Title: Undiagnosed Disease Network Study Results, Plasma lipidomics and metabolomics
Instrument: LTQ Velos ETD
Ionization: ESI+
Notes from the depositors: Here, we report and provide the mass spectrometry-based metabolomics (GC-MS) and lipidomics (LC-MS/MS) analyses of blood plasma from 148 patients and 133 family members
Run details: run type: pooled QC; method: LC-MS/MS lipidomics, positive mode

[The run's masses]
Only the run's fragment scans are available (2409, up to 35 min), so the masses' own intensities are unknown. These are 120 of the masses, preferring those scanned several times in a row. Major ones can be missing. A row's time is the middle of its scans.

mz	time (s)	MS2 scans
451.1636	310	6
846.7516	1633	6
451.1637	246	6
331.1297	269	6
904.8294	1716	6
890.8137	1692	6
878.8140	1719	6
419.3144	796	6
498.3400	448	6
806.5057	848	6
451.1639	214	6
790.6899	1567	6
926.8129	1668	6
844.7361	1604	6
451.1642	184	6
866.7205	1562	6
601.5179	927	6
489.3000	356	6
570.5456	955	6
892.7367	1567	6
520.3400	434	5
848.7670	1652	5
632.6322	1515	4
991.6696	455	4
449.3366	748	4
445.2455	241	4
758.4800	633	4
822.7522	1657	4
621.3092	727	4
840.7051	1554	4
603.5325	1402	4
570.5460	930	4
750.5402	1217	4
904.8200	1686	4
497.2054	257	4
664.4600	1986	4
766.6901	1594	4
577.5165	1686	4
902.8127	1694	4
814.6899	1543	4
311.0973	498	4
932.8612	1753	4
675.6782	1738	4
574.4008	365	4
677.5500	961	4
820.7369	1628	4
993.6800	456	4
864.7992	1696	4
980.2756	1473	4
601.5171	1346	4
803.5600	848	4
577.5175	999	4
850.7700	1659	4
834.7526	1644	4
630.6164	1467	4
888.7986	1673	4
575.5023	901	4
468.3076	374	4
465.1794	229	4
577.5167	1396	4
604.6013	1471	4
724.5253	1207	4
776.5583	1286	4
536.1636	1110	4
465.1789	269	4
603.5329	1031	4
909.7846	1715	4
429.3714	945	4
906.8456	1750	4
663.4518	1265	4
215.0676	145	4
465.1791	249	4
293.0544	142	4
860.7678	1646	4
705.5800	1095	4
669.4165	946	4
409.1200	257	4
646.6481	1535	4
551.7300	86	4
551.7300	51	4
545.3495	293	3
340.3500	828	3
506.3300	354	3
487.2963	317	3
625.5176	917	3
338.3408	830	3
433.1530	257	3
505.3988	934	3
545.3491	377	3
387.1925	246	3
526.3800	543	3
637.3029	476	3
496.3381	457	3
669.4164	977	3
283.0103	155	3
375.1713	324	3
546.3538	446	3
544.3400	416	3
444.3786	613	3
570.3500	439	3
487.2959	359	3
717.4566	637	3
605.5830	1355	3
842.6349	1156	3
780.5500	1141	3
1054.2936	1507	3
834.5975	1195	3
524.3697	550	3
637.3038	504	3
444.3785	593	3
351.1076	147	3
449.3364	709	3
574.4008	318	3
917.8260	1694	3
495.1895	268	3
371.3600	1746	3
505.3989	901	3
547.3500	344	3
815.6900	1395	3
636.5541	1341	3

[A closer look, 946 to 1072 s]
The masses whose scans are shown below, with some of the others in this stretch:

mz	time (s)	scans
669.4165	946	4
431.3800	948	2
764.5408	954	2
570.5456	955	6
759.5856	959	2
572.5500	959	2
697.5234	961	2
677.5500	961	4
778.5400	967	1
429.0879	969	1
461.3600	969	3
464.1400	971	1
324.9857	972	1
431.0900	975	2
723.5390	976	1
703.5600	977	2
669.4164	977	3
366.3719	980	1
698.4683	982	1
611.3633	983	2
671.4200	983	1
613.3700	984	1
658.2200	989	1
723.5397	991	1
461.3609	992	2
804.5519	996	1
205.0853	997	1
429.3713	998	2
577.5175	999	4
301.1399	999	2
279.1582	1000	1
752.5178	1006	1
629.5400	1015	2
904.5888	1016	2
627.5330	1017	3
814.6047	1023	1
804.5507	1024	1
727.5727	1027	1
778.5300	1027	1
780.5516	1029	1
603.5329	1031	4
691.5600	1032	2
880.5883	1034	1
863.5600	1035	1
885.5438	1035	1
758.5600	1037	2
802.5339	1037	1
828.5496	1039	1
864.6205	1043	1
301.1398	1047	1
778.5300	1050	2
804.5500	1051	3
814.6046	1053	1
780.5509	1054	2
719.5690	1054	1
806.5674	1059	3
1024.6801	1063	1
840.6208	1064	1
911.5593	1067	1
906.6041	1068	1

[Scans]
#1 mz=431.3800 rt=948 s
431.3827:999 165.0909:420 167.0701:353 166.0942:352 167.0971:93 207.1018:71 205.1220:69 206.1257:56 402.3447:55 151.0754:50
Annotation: No confident formula. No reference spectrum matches.

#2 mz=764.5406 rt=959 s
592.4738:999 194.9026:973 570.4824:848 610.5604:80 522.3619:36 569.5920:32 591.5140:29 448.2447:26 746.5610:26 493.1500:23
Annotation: Tentative composition C40H79NO10P+. This scan alone may not settle the call.

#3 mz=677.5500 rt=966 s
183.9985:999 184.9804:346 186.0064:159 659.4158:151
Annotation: Likely inorganic or metal-containing ion. This scan alone may not settle the call. Confidence 0.76.

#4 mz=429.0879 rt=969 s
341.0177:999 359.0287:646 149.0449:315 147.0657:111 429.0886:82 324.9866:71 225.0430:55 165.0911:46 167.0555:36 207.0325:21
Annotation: Likely siloxane background ion. Confidence 0.95.

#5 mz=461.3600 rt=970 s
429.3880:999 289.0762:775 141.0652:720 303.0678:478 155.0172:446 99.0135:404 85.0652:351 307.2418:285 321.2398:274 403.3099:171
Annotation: Tentative composition C29H49O4+. This scan alone may not settle the call. Some main peaks are unassigned, so the spectrum may be mixed.

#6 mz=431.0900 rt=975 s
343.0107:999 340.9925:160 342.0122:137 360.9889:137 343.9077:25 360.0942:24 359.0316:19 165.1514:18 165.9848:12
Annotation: Likely inorganic or metal-containing ion. This scan alone may not settle the call. Confidence 0.78.

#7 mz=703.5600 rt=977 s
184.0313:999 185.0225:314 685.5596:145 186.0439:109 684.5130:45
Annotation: Tentative formulas, best first: C40H80O7P+, score 0.16. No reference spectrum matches.

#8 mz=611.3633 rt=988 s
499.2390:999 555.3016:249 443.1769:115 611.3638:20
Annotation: Tentative composition C40H52O3P+. Confidence 0.66. Likely class: Benzene and substituted derivatives.
Peak formulas, by exact mass:
611.3638 precursor
555.3016 C36H44O3P+ (C4H8 lost)
499.2390 C32H36O3P+ (C8H16 lost)
443.1769 C28H28O3P+ (C12H24 lost)
Chance of each structure for C40H51O3P [M+H]+:
CC(C)(C)c1ccc(OP(Oc2ccc(-c3ccccc3)cc2)Oc2ccc(C(C)(C)C)cc2C(C)(C)C)c(C(C)(C)C)c1 (in silico) 0.10
none of these 0.90

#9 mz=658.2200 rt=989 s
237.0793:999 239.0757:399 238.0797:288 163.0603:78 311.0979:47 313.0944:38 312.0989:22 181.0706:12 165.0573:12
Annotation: Tentative formulas, best first: C24H41N3O16P+, score 0.08. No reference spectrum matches.

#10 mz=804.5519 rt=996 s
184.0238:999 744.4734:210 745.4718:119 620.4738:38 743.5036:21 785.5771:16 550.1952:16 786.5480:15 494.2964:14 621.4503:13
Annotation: Likely the lipid PC 38:7 (C46H78NO8P, [M+H]+). This scan alone may not settle the call. Confidence 0.77.
Peak formulas, by exact mass:
744.4734 C43H69O8P+•
184.0238 C7H6NO5+

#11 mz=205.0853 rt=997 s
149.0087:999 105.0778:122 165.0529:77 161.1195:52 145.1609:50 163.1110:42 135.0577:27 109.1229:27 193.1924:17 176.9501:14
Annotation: Tentative composition C12H13O3+. This scan alone may not settle the call. Some main peaks are unassigned, so the spectrum may be mixed.

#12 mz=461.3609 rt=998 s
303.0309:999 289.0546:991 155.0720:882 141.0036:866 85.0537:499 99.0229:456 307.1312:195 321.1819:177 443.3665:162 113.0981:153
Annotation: Composition C29H49O4+; not identified further. This scan alone may not settle the call. Some main peaks are unassigned, so the spectrum may be mixed.

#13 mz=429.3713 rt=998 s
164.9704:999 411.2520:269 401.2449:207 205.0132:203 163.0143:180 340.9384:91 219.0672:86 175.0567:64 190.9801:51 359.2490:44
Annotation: Composition C29H49O2+; not identified further. This scan alone may not settle the call. Some main peaks are unassigned, so the spectrum may be mixed.

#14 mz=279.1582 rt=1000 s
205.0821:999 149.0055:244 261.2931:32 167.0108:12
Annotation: Tentative composition C16H23O4+. Some main peaks are unassigned, so the spectrum may be mixed.

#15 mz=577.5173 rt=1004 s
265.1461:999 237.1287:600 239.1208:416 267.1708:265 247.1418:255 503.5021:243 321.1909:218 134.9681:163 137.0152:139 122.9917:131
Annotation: Composition C37H69O4+; not identified further. This scan alone may not settle the call.

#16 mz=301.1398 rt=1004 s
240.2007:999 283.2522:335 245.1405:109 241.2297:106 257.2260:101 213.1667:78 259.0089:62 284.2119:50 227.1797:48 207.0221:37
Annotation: Composition C16H22NaO4+; not identified further. Another ion of the same compound would help confirm this.

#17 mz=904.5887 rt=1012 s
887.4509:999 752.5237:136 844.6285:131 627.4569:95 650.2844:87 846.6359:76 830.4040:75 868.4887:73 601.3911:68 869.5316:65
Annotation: Tentative composition C47H87NO13P+. Some main peaks are unassigned, so the spectrum may be mixed.

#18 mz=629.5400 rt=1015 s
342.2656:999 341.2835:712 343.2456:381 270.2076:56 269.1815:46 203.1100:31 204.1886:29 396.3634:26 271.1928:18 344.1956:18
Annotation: Tentative composition C41H71O4+. The selected precursor is its M+2 isotope peak.

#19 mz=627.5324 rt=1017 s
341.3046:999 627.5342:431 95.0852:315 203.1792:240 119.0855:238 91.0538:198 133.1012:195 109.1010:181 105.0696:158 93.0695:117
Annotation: Tentative composition C41H71O4+.
Peak formulas, by exact mass:
627.5342 precursor
341.3046 C21H41O3+
203.1792 C15H23+
133.1012 C10H13+
119.0855 C9H11+
109.1010 C8H13+
105.0696 C8H9+
95.0852 C7H11+
93.0695 C7H9+
91.0538 C7H7+

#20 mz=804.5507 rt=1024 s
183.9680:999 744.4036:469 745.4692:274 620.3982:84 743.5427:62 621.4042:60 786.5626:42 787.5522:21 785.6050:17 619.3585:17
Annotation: Tentative composition C46H79NO8P+. This scan alone may not settle the call. Some main peaks are unassigned, so the spectrum may be mixed.

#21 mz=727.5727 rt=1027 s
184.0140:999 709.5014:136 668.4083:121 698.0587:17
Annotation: Tentative composition C41H80N2O6P+. This scan alone may not settle the call.

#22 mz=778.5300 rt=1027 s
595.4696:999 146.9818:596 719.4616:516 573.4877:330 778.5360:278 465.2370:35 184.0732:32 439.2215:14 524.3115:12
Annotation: Tentative composition C42H78NNaO8P+. Confidence 0.51. Likely class: Glycerophospholipids.
Peak formulas, by exact mass:
778.5360 precursor
719.4616 C39H69NaO8P+ (C3H9N lost)
573.4877 C37H65O4+
146.9818 C2H5NaO4P+

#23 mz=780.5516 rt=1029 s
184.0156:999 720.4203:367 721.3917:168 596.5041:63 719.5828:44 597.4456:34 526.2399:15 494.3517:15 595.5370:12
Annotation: Likely the lipid PC 36:5 (C44H78NO8P, [M+H]+). Confidence 0.81.
Peak formulas, by exact mass:
596.5041 C39H66NO3+ (C5H13O5P lost)
184.0156 C7H7NO3P+

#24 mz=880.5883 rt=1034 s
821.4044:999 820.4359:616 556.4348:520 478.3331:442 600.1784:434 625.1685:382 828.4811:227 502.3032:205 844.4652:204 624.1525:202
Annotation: Tentative composition C45H87NO13P+. Some main peaks are unassigned, so the spectrum may be mixed.

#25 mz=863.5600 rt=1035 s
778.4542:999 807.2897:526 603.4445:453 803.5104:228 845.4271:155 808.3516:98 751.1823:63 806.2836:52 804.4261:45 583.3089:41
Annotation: Tentative composition C45H84O13P+. This scan alone may not settle the call. Some main peaks are unassigned, so the spectrum may be mixed.

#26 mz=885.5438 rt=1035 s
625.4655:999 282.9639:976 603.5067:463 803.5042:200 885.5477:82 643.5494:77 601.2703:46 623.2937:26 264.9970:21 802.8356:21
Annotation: C45H83NaO13P+; most likely C45H83O13P as [M+Na]+. No structure assigned. Confidence 0.75. Likely class: Glycerophospholipids. This scan alone may not settle the call.
Peak formulas, by exact mass:
885.5477 precursor
643.5494 C38H75O7+

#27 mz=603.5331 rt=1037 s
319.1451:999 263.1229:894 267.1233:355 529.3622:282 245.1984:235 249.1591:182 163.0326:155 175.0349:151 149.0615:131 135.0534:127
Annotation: Composition C39H71O4+; not identified further. This scan alone may not settle the call.

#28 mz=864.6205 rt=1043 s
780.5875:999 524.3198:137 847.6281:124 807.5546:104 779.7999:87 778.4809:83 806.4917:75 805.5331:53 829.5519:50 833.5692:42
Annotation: Tentative composition C46H90NO11S+. This scan alone may not settle the call.

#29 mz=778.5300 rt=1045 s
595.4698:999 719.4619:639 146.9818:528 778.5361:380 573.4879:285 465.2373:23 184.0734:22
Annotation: Tentative composition C42H78NNaO8P+. Confidence 0.51. Likely class: Glycerophospholipids.
Peak formulas, by exact mass:
778.5361 precursor
719.4619 C39H69NaO8P+ (C3H9N lost)
573.4879 C37H65O4+
146.9818 C2H5NaO4P+

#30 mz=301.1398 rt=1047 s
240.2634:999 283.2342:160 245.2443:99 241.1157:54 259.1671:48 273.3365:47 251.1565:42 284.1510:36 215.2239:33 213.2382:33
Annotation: Composition C16H22NaO4+; not identified further. Another ion of the same compound would help confirm this.

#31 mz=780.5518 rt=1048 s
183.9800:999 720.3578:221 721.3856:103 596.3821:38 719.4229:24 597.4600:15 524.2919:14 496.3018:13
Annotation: A weak lead: PC 36:5, C44H78NO8P, [M+H]+. Confidence 0.66.

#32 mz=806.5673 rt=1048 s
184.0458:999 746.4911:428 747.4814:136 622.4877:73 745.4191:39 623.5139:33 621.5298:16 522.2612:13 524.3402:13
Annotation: Tentative composition C46H81NO8P+. This scan alone may not settle the call.

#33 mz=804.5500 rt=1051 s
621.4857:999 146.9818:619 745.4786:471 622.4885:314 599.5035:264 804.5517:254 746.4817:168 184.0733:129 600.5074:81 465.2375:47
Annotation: A weak lead: PC 36:4, C44H80NO8P, [M+Na]+. Confidence 0.53.
Peak formulas, by exact mass:
804.5517 precursor
745.4786 C41H71NaO8P+ (C3H9N lost)
599.5035 C39H67O4+
465.2375 C23H39NaO6P+
146.9818 C2H5NaO4P+

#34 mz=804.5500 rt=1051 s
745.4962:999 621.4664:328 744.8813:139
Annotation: Tentative composition C46H79NO8P+. Some main peaks are unassigned, so the spectrum may be mixed.

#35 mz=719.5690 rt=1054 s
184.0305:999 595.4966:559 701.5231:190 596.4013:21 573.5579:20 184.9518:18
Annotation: A weak lead: SM 34:1;O3, C39H79N2O7P, [M+H]+. This scan alone may not settle the call. Confidence 0.66.

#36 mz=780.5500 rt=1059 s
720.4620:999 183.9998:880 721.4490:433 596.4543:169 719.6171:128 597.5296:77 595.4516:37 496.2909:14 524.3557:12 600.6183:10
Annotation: Tentative composition C44H79NO8P+. This scan alone may not settle the call. Some main peaks are unassigned, so the spectrum may be mixed.

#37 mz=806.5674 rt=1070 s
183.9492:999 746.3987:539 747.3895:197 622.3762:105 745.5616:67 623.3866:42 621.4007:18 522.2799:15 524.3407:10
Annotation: Tentative composition C46H81NO8P+. This scan alone may not settle the call. Some main peaks are unassigned, so the spectrum may be mixed.

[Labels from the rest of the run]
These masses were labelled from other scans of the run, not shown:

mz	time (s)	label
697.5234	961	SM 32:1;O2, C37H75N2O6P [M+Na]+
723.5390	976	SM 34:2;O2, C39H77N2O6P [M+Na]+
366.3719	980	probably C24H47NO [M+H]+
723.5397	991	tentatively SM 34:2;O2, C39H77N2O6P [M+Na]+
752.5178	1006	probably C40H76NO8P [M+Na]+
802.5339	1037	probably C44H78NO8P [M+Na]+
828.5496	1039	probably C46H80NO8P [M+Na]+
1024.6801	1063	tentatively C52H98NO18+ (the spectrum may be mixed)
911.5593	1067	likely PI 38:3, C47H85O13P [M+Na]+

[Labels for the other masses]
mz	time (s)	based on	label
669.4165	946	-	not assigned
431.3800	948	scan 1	not assigned
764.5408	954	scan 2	tentatively C40H79NO10P+
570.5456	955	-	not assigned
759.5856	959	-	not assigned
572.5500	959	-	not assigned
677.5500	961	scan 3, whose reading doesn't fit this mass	not assigned
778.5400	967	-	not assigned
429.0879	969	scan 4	probably a siloxane background ion
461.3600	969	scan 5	tentatively C29H49O4+ (the spectrum may be mixed)
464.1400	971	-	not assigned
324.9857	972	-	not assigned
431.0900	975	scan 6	probably an inorganic or metal-containing ion
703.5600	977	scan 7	not assigned
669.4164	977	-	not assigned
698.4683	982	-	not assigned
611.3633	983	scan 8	tentatively C40H52O3P+
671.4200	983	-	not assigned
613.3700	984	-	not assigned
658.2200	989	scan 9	not assigned
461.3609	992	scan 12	probably C29H49O4+ (the spectrum may be mixed)
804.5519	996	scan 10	likely PC 38:7, C46H78NO8P [M+H]+
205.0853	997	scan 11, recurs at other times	tentatively C12H13O3+ (the spectrum may be mixed) (perhaps background, or a peak's tail)
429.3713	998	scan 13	probably C29H49O2+ (the spectrum may be mixed)
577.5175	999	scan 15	probably C37H69O4+
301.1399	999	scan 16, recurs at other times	probably C16H22NaO4+ (perhaps background, or a peak's tail)
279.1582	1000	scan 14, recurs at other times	tentatively C16H23O4+ (the spectrum may be mixed) (perhaps background, or a peak's tail)
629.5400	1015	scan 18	perhaps an isotope peak of C41H71O4+
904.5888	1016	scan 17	tentatively C47H87NO13P+ (the spectrum may be mixed)
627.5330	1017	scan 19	tentatively C41H71O4+
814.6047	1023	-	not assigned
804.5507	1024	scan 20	tentatively C46H79NO8P+ (the spectrum may be mixed)
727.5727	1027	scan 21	tentatively C41H80N2O6P+
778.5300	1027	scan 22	tentatively C42H78NNaO8P+
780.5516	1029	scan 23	likely PC 36:5, C44H78NO8P [M+H]+
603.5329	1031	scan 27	probably C39H71O4+
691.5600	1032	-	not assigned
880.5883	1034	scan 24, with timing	probably [M+NH4]+ of the molecule that gives 885.5438 (C45H83O13P)
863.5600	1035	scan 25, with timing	probably [M+H]+ of the molecule that gives 885.5438 (C45H83O13P)
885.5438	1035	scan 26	probably C45H83O13P [M+Na]+
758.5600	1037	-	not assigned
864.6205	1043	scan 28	tentatively C46H90NO11S+
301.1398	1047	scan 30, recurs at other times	probably C16H22NaO4+ (perhaps background, or a peak's tail)
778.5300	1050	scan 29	tentatively C42H78NNaO8P+
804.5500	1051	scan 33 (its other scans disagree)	tentatively PC 36:4, C44H80NO8P [M+Na]+
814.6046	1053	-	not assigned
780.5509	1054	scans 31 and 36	tentatively PC 36:5, C44H78NO8P [M+H]+
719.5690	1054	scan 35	tentatively SM 34:1;O3, C39H79N2O7P [M+H]+
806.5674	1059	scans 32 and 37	tentatively C46H81NO8P+
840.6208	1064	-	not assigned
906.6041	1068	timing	probably [M+NH4]+ of the molecule that gives 911.5593 (likely PI 38:3)

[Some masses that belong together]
- At 1035 s, 3 masses probably come from one molecule, C45H83O13P: 885.5438 [M+Na]+, 863.5600 [M+H]+ and 880.5883 [M+NH4]+.
- At 1067 s, 2 masses probably come from one molecule, likely PI 38:3 (C47H85O13P): 911.5593 [M+Na]+ and 906.6041 [M+NH4]+.